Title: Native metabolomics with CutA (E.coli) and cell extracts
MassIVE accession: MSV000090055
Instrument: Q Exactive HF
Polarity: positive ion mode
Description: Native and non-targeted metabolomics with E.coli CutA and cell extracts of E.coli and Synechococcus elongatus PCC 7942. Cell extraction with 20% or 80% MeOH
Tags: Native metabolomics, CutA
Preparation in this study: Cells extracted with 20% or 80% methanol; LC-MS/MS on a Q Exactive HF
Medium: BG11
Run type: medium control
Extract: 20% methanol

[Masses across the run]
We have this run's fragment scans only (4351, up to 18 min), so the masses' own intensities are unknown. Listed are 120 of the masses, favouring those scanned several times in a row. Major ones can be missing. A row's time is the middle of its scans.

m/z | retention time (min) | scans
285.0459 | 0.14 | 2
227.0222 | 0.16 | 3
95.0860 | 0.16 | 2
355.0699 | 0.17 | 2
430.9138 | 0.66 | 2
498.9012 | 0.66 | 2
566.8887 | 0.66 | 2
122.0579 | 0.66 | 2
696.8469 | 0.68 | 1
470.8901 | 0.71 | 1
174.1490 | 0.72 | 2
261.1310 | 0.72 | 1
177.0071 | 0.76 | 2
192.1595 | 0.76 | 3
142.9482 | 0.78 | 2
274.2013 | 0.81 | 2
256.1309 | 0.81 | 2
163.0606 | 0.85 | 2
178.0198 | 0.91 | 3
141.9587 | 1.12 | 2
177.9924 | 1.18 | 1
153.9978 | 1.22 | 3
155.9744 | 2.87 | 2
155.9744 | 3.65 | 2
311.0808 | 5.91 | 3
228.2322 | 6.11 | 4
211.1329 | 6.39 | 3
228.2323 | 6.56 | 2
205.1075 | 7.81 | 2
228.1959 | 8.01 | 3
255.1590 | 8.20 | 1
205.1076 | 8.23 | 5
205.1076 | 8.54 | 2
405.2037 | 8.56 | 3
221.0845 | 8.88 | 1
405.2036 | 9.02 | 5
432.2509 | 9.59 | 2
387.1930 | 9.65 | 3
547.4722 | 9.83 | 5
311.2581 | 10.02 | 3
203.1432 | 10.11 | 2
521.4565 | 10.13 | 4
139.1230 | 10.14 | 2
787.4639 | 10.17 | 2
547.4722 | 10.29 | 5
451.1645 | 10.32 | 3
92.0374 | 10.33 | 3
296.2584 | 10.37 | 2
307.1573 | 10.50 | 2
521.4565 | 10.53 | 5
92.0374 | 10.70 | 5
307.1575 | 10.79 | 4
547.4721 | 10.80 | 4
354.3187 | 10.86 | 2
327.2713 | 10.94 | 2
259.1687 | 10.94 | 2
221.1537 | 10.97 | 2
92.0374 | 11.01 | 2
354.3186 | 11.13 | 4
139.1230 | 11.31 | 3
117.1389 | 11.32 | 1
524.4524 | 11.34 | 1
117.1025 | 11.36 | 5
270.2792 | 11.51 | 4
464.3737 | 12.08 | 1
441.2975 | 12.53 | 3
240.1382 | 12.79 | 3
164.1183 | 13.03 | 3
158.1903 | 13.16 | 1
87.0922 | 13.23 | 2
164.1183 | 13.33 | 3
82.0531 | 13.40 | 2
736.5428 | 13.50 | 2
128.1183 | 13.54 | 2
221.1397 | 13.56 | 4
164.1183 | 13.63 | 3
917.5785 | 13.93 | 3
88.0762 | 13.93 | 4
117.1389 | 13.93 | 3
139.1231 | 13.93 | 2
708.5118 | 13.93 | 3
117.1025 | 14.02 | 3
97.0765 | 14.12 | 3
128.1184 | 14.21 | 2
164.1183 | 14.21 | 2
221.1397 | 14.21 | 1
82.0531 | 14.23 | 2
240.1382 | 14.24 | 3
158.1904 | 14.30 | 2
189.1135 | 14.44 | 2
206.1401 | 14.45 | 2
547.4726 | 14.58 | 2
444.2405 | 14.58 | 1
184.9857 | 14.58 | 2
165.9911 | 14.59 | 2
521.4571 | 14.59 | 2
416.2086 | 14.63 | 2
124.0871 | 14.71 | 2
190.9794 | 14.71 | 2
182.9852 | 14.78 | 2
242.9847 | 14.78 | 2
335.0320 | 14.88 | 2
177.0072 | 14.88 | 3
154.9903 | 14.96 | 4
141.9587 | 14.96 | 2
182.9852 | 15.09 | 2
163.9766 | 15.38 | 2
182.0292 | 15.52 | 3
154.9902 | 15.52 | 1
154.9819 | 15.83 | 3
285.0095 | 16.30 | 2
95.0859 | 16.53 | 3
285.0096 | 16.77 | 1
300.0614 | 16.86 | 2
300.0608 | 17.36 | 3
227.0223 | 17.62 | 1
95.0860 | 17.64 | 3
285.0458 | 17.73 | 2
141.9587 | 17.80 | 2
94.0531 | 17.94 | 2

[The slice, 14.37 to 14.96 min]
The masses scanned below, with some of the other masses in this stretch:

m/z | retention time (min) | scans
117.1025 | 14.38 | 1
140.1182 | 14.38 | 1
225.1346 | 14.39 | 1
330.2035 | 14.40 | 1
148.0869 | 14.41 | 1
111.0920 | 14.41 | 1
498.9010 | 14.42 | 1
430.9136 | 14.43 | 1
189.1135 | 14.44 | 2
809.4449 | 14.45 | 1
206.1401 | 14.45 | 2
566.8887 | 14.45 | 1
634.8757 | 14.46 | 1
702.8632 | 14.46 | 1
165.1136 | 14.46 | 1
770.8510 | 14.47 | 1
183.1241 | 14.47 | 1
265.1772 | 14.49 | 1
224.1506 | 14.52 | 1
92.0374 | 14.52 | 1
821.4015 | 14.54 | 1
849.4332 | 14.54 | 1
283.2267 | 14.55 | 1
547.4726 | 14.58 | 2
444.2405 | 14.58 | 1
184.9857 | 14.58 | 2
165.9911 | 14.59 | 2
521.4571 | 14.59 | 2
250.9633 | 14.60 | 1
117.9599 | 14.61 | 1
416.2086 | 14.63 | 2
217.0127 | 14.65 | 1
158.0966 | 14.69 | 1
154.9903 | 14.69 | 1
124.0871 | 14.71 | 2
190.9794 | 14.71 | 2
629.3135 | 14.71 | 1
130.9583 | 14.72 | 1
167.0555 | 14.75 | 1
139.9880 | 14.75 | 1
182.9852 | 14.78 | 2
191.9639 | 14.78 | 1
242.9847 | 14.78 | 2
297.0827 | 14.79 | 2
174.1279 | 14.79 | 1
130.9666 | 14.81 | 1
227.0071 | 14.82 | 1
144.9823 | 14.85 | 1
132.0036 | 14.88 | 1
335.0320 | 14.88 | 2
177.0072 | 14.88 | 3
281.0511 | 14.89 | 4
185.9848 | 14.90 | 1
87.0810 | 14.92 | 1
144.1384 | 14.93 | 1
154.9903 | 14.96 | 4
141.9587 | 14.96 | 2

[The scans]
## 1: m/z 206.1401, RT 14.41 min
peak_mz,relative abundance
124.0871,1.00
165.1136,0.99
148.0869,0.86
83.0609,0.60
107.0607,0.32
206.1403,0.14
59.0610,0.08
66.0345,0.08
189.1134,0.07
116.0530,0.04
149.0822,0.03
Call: The ion is C10H16N5+. Confidence 1.00.
Assigned peaks: 206.1403 = C10H16N5+ precursor | 189.1134 = C10H13N4+ | 165.1136 = C8H13N4+ | 148.0869 = C8H10N3+ | 124.0871 = C6H10N3+ | 107.0607 = C6H7N2+ | 83.0609 = C4H7N2+ | 66.0345 = C4H4N+ | 59.0610 = C2H7N2+

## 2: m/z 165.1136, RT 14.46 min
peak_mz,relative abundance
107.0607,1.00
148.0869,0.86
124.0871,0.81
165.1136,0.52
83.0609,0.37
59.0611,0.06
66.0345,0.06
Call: The ion is C8H13N4+. Confidence 1.00.
Assigned peaks: 165.1136 = C8H13N4+ precursor | 148.0869 = C8H10N3+ | 124.0871 = C6H10N3+ | 107.0607 = C6H7N2+ | 83.0609 = C4H7N2+ | 66.0345 = C4H4N+ | 59.0611 = C2H7N2+

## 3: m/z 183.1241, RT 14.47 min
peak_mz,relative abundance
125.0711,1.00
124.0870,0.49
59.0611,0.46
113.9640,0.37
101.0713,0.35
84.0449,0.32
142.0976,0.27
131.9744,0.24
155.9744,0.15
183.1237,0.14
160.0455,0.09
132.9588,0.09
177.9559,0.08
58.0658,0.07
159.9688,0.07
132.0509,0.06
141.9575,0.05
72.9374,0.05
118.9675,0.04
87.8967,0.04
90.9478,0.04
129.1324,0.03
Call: The ion is C8H15N4O+. Another ion of the same compound would help confirm this. Confidence 0.98.
Assigned peaks: 183.1237 = C8H15N4O+ precursor | 142.0976 = C6H12N3O+ | 125.0711 = C6H9N2O+ | 124.0870 = C6H10N3+ | 101.0713 = C4H9N2O+ | 84.0449 = C4H6NO+ | 59.0611 = C2H7N2+ | 58.0658 = C3H8N+

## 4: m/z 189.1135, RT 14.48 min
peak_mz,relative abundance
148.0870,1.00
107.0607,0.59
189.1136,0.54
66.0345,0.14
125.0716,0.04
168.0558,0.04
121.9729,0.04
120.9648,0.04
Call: The ion is C10H13N4+. Confidence 1.00.
Assigned peaks: 189.1136 = C10H13N4+ precursor | 148.0870 = C8H10N3+ | 107.0607 = C6H7N2+ | 66.0345 = C4H4N+

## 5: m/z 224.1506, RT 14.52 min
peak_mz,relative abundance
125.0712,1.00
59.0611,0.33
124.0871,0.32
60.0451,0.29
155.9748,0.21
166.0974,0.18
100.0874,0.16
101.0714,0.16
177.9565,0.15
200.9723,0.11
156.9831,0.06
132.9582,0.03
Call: The ion is C10H18N5O+. Another ion of the same compound would help confirm this. Confidence 0.98.
Assigned peaks: 166.0974 = C8H12N3O+ | 125.0712 = C6H9N2O+ | 124.0871 = C6H10N3+ | 101.0714 = C4H9N2O+ | 100.0874 = C4H10N3+ | 60.0451 = C2H6NO+ | 59.0611 = C2H7N2+

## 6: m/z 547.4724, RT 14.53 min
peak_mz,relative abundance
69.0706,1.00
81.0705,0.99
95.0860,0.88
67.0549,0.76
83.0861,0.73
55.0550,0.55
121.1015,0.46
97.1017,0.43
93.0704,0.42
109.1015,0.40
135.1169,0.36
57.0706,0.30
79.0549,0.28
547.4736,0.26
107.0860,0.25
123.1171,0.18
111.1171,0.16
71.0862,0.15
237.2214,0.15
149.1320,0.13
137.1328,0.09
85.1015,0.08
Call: Ion C35H63O4+, likely [M+H-H2O]+ of C35H64O5; structure open. Confidence 0.95. Likely class: Glycerolipids.
Assigned peaks: 547.4736 = C35H63O4+ precursor | 237.2214 = C16H29O+ | 149.1320 = C11H17+ | 137.1328 = C10H17+ | 135.1169 = C10H15+ | 123.1171 = C9H15+ | 121.1015 = C9H13+ | 111.1171 = C8H15+ | 109.1015 = C8H13+ | 107.0860 = C8H11+ | 97.1017 = C7H13+ | 95.0860 = C7H11+ | 93.0704 = C7H9+ | 85.1015 = C6H13+ | 83.0861 = C6H11+ | 81.0705 = C6H9+ | 79.0549 = C6H7+ | 71.0862 = C5H11+ | 69.0706 = C5H9+ | 67.0549 = C5H7+ | 57.0706 = C4H9+ | 55.0550 = C4H7+

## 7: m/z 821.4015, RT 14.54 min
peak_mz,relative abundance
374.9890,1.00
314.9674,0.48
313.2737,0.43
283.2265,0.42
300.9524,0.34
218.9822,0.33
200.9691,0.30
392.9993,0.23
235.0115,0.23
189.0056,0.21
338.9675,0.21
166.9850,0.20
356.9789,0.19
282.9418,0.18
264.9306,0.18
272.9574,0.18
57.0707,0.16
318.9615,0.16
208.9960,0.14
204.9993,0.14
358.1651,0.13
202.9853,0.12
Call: Unknown.

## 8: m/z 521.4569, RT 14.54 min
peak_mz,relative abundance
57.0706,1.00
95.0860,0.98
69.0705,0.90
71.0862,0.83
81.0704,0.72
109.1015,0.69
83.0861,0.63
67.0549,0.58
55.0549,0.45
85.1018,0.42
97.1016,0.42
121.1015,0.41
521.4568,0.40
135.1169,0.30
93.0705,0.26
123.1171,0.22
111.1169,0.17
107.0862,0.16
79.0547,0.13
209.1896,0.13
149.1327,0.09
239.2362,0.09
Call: Ion C33H61O4+, likely [M+H-H2O]+ of C33H62O5; structure open. Confidence 0.93. Likely class: Glycerolipids.
Assigned peaks: 521.4568 = C33H61O4+ precursor | 209.1896 = C14H25O+ | 149.1327 = C11H17+ | 135.1169 = C10H15+ | 123.1171 = C9H15+ | 121.1015 = C9H13+ | 111.1169 = C8H15+ | 109.1015 = C8H13+ | 107.0862 = C8H11+ | 97.1016 = C7H13+ | 95.0860 = C7H11+ | 93.0705 = C7H9+ | 85.1018 = C6H13+ | 83.0861 = C6H11+ | 81.0704 = C6H9+ | 79.0547 = C6H7+ | 71.0862 = C5H11+ | 69.0705 = C5H9+ | 67.0549 = C5H7+ | 57.0706 = C4H9+ | 55.0549 = C4H7+

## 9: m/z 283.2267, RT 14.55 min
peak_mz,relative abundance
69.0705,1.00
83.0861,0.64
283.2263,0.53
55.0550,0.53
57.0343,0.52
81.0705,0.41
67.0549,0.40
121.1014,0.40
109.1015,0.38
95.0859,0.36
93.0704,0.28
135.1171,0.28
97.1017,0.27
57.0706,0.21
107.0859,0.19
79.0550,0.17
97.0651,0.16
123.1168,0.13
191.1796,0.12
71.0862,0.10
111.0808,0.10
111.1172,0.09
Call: Ion C17H31O3+, likely [M+H-H2O]+ of C17H32O4; structure open. Confidence 0.81.
Assigned peaks: 283.2263 = C17H31O3+ precursor | 191.1796 = C14H23+ | 135.1171 = C10H15+ | 123.1168 = C9H15+ | 121.1014 = C9H13+ | 111.1172 = C8H15+ | 111.0808 = C7H11O+ | 109.1015 = C8H13+ | 107.0859 = C8H11+ | 97.1017 = C7H13+ | 97.0651 = C6H9O+ | 95.0859 = C7H11+ | 93.0704 = C7H9+ | 83.0861 = C6H11+ | 81.0705 = C6H9+ | 79.0550 = C6H7+ | 71.0862 = C5H11+ | 69.0705 = C5H9+ | 67.0549 = C5H7+ | 57.0706 = C4H9+ | 57.0343 = C3H5O+ | 55.0550 = C4H7+

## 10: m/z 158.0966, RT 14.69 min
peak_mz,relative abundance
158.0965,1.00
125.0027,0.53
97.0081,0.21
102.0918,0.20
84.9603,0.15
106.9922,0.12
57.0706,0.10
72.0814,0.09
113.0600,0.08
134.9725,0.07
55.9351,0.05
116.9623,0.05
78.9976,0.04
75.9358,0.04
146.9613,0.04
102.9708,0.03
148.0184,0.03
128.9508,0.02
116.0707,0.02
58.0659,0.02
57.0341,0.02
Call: Ion formula probably C11H12N+. May be an in-source fragment.

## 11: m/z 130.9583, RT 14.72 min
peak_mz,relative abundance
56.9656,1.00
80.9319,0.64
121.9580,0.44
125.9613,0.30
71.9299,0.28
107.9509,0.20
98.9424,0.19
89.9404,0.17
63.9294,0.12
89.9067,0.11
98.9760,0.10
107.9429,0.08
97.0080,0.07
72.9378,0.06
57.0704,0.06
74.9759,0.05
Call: Reads as inorganic or metal-containing ion. Confidence 0.80.

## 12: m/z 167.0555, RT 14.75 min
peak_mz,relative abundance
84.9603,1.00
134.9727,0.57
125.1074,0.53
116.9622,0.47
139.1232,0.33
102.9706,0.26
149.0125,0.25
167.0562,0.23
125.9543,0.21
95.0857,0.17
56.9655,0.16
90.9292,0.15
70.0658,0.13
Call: No confident match or formula.

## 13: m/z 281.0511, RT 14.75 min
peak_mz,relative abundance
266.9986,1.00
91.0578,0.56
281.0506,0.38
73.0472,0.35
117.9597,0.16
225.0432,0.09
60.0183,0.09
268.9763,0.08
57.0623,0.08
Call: Reads as siloxane background ion. Confidence 0.95.

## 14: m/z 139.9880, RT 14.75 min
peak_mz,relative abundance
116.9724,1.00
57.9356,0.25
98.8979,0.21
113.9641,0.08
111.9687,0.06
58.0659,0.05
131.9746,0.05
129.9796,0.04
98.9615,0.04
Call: Reads as inorganic or metal-containing ion. Confidence 0.80.

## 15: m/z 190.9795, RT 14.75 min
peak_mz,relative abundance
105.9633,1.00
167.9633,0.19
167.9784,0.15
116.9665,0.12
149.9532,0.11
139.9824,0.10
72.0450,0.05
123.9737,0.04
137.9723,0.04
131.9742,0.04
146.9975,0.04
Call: Reads as inorganic or metal-containing ion. Confidence 0.80.

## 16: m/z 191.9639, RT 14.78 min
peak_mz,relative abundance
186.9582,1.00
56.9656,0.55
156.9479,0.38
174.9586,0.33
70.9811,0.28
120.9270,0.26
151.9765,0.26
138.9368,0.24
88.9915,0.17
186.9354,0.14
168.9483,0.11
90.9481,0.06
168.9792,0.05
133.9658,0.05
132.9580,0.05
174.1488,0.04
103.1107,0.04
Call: Reads as inorganic or metal-containing ion. Confidence 0.80.

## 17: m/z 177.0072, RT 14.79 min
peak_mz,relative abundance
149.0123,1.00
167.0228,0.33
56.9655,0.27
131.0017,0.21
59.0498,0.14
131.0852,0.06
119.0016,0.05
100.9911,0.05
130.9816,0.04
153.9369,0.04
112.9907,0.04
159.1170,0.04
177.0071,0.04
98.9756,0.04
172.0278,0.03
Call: Probably not a sample metabolite as such: calcium adduct ion, CaC4H9O5+. Confidence 0.97.

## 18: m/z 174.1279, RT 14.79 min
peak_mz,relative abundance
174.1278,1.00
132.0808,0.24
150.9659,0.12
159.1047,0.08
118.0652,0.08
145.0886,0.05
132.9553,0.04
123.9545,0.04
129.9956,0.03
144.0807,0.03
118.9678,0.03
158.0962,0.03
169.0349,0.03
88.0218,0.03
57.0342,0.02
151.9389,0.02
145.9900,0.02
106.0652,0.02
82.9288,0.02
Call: Ion C12H16N+, likely [M+H]+ of C12H15N; structure open. This scan alone may not settle the call. Confidence 0.87.
Assigned peaks: 174.1278 = C12H16N+ precursor | 159.1047 = C11H13N+• | 158.0962 = C11H12N+ | 145.0886 = C10H11N+• | 144.0807 = C10H10N+ | 132.0808 = C9H10N+ | 118.0652 = C8H8N+ | 106.0652 = C7H8N+
Ranked candidates for C12H15N [M+H]+: 2,2,4-Trimethyl-1,2-dihydroquinoline, CC1=CC(C)(C)Nc2ccccc21, p=0.24 | 2,3,3a,4,5,6-hexahydro-1H-benzo[de]quinoline, c1cc2c3c(c1)NCCC3CCC2, p=0.03 | other, p=0.73

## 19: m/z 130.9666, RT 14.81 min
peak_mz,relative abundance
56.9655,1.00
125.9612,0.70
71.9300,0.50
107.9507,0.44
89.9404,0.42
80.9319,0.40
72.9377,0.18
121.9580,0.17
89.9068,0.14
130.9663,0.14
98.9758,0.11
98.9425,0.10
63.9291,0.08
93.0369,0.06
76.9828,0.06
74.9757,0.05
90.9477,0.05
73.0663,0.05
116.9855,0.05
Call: Reads as inorganic or metal-containing ion. Confidence 0.80.

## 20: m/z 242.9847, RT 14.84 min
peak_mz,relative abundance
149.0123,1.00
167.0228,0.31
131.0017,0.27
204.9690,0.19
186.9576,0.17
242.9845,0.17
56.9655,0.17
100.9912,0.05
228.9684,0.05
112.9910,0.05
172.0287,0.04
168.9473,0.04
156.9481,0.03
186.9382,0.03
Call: Reads as metal adduct ion. Confidence 0.74.

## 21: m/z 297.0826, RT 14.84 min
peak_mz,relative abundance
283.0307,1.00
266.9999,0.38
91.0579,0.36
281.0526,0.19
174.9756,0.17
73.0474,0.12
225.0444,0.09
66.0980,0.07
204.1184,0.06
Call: Probably not a sample metabolite as such: iron adduct ion, FeC10H25O4S+. Confidence 0.68.

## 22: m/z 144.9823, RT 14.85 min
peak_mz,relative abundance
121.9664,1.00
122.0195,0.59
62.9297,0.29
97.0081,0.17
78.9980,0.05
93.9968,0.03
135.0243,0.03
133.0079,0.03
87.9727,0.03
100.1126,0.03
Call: Reads as inorganic or metal-containing ion. Confidence 0.80.

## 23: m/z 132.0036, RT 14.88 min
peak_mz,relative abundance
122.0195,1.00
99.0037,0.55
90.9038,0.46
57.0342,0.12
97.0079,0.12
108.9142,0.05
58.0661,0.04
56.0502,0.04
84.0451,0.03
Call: Probably not a sample metabolite as such: magnesium adduct ion, MgC4H5O2Na+. Confidence 0.51.

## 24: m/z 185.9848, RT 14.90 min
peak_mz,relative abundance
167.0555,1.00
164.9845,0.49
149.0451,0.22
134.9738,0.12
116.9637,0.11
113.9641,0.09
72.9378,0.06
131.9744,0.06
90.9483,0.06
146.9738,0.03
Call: Reads as inorganic or metal-containing ion. Confidence 0.80.

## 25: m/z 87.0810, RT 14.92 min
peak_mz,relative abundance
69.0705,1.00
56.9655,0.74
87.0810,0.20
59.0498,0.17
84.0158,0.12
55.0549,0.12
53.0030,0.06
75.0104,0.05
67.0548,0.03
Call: Ion C5H11O+, likely [M+H]+ of C5H10O; structure open. Confidence 0.89.
Assigned peaks: 87.0810 = C5H11O+ precursor | 69.0705 = C5H9+ | 59.0498 = C3H7O+ | 55.0549 = C4H7+
Ranked candidates for C5H10O [M+H]+: Pentanal, CCCCC=O, p=0.20 | Cyclopentanol, OC1CCCC1, p=0.06 | 1-Penten-3-ol, C=CC(O)CC, p=0.05 | Tetrahydropyran, C1CCOCC1, p=0.05 | other, p=0.64

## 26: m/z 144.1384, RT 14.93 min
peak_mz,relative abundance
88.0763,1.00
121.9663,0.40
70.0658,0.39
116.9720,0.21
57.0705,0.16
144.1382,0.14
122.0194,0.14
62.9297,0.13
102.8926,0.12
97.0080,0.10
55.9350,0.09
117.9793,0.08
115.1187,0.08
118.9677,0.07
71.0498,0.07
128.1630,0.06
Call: Ion formula probably C8H18NO+. The call may need more than this one scan. Confidence 0.84.
Assigned peaks: 144.1382 = C8H18NO+ precursor | 88.0763 = C4H10NO+ | 71.0498 = C4H7O+ | 70.0658 = C4H8N+ | 57.0705 = C4H9+

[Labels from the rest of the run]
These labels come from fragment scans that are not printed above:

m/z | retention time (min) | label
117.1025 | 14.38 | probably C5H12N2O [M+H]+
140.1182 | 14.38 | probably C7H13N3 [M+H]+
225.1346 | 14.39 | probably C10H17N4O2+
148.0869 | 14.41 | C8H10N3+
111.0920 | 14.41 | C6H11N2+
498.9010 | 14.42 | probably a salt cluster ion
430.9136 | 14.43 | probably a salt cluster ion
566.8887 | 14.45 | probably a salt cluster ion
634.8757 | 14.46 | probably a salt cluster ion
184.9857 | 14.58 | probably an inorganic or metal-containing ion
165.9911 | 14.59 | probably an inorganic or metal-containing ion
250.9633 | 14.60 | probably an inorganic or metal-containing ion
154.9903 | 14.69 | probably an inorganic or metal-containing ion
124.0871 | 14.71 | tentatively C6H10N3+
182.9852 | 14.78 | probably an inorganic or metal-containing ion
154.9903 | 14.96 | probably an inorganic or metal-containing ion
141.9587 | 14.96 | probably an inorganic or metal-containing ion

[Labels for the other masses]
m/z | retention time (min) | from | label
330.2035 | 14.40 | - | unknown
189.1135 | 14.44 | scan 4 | C10H13N4+
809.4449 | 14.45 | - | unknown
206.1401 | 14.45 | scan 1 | C10H16N5+
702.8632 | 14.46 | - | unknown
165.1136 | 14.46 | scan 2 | C8H13N4+
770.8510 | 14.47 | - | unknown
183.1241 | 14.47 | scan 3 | probably C8H15N4O+
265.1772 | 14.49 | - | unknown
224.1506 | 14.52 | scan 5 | probably C10H18N5O+
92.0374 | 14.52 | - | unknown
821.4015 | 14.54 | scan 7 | unknown
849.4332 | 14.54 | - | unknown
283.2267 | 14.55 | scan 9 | probably C17H32O4 [M+H-H2O]+
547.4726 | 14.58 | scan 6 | probably C35H64O5 [M+H-H2O]+
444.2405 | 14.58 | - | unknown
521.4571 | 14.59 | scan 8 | probably C33H62O5 [M+H-H2O]+
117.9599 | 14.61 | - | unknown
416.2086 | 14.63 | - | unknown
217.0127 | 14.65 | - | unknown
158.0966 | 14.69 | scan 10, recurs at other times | tentatively C11H12N+ (perhaps background, or a peak's tail)
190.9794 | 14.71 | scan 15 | probably an inorganic or metal-containing ion
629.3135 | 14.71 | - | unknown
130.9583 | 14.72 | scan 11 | probably an inorganic or metal-containing ion
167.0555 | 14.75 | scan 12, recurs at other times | unknown (perhaps background, or a peak's tail)
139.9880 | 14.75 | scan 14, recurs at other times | probably an inorganic or metal-containing ion (perhaps background, or a peak's tail)
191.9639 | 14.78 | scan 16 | probably an inorganic or metal-containing ion
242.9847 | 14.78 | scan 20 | probably a metal adduct ion
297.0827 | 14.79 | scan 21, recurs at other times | probably an iron adduct ion (perhaps background, or a peak's tail)
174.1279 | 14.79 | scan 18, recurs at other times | probably C12H15N [M+H]+ (perhaps background, or a peak's tail)
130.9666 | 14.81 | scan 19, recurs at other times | probably an inorganic or metal-containing ion (perhaps background, or a peak's tail)
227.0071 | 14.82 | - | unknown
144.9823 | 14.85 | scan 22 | probably an inorganic or metal-containing ion
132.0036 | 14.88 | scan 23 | probably a magnesium adduct ion
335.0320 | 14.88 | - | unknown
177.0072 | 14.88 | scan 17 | probably a calcium adduct ion
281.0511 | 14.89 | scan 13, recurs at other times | probably a siloxane background ion (perhaps background, or a peak's tail)
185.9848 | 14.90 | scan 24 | probably an inorganic or metal-containing ion
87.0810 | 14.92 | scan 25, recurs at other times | probably C5H10O [M+H]+ (perhaps background, or a peak's tail)
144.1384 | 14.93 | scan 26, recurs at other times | tentatively C8H18NO+ (perhaps background, or a peak's tail)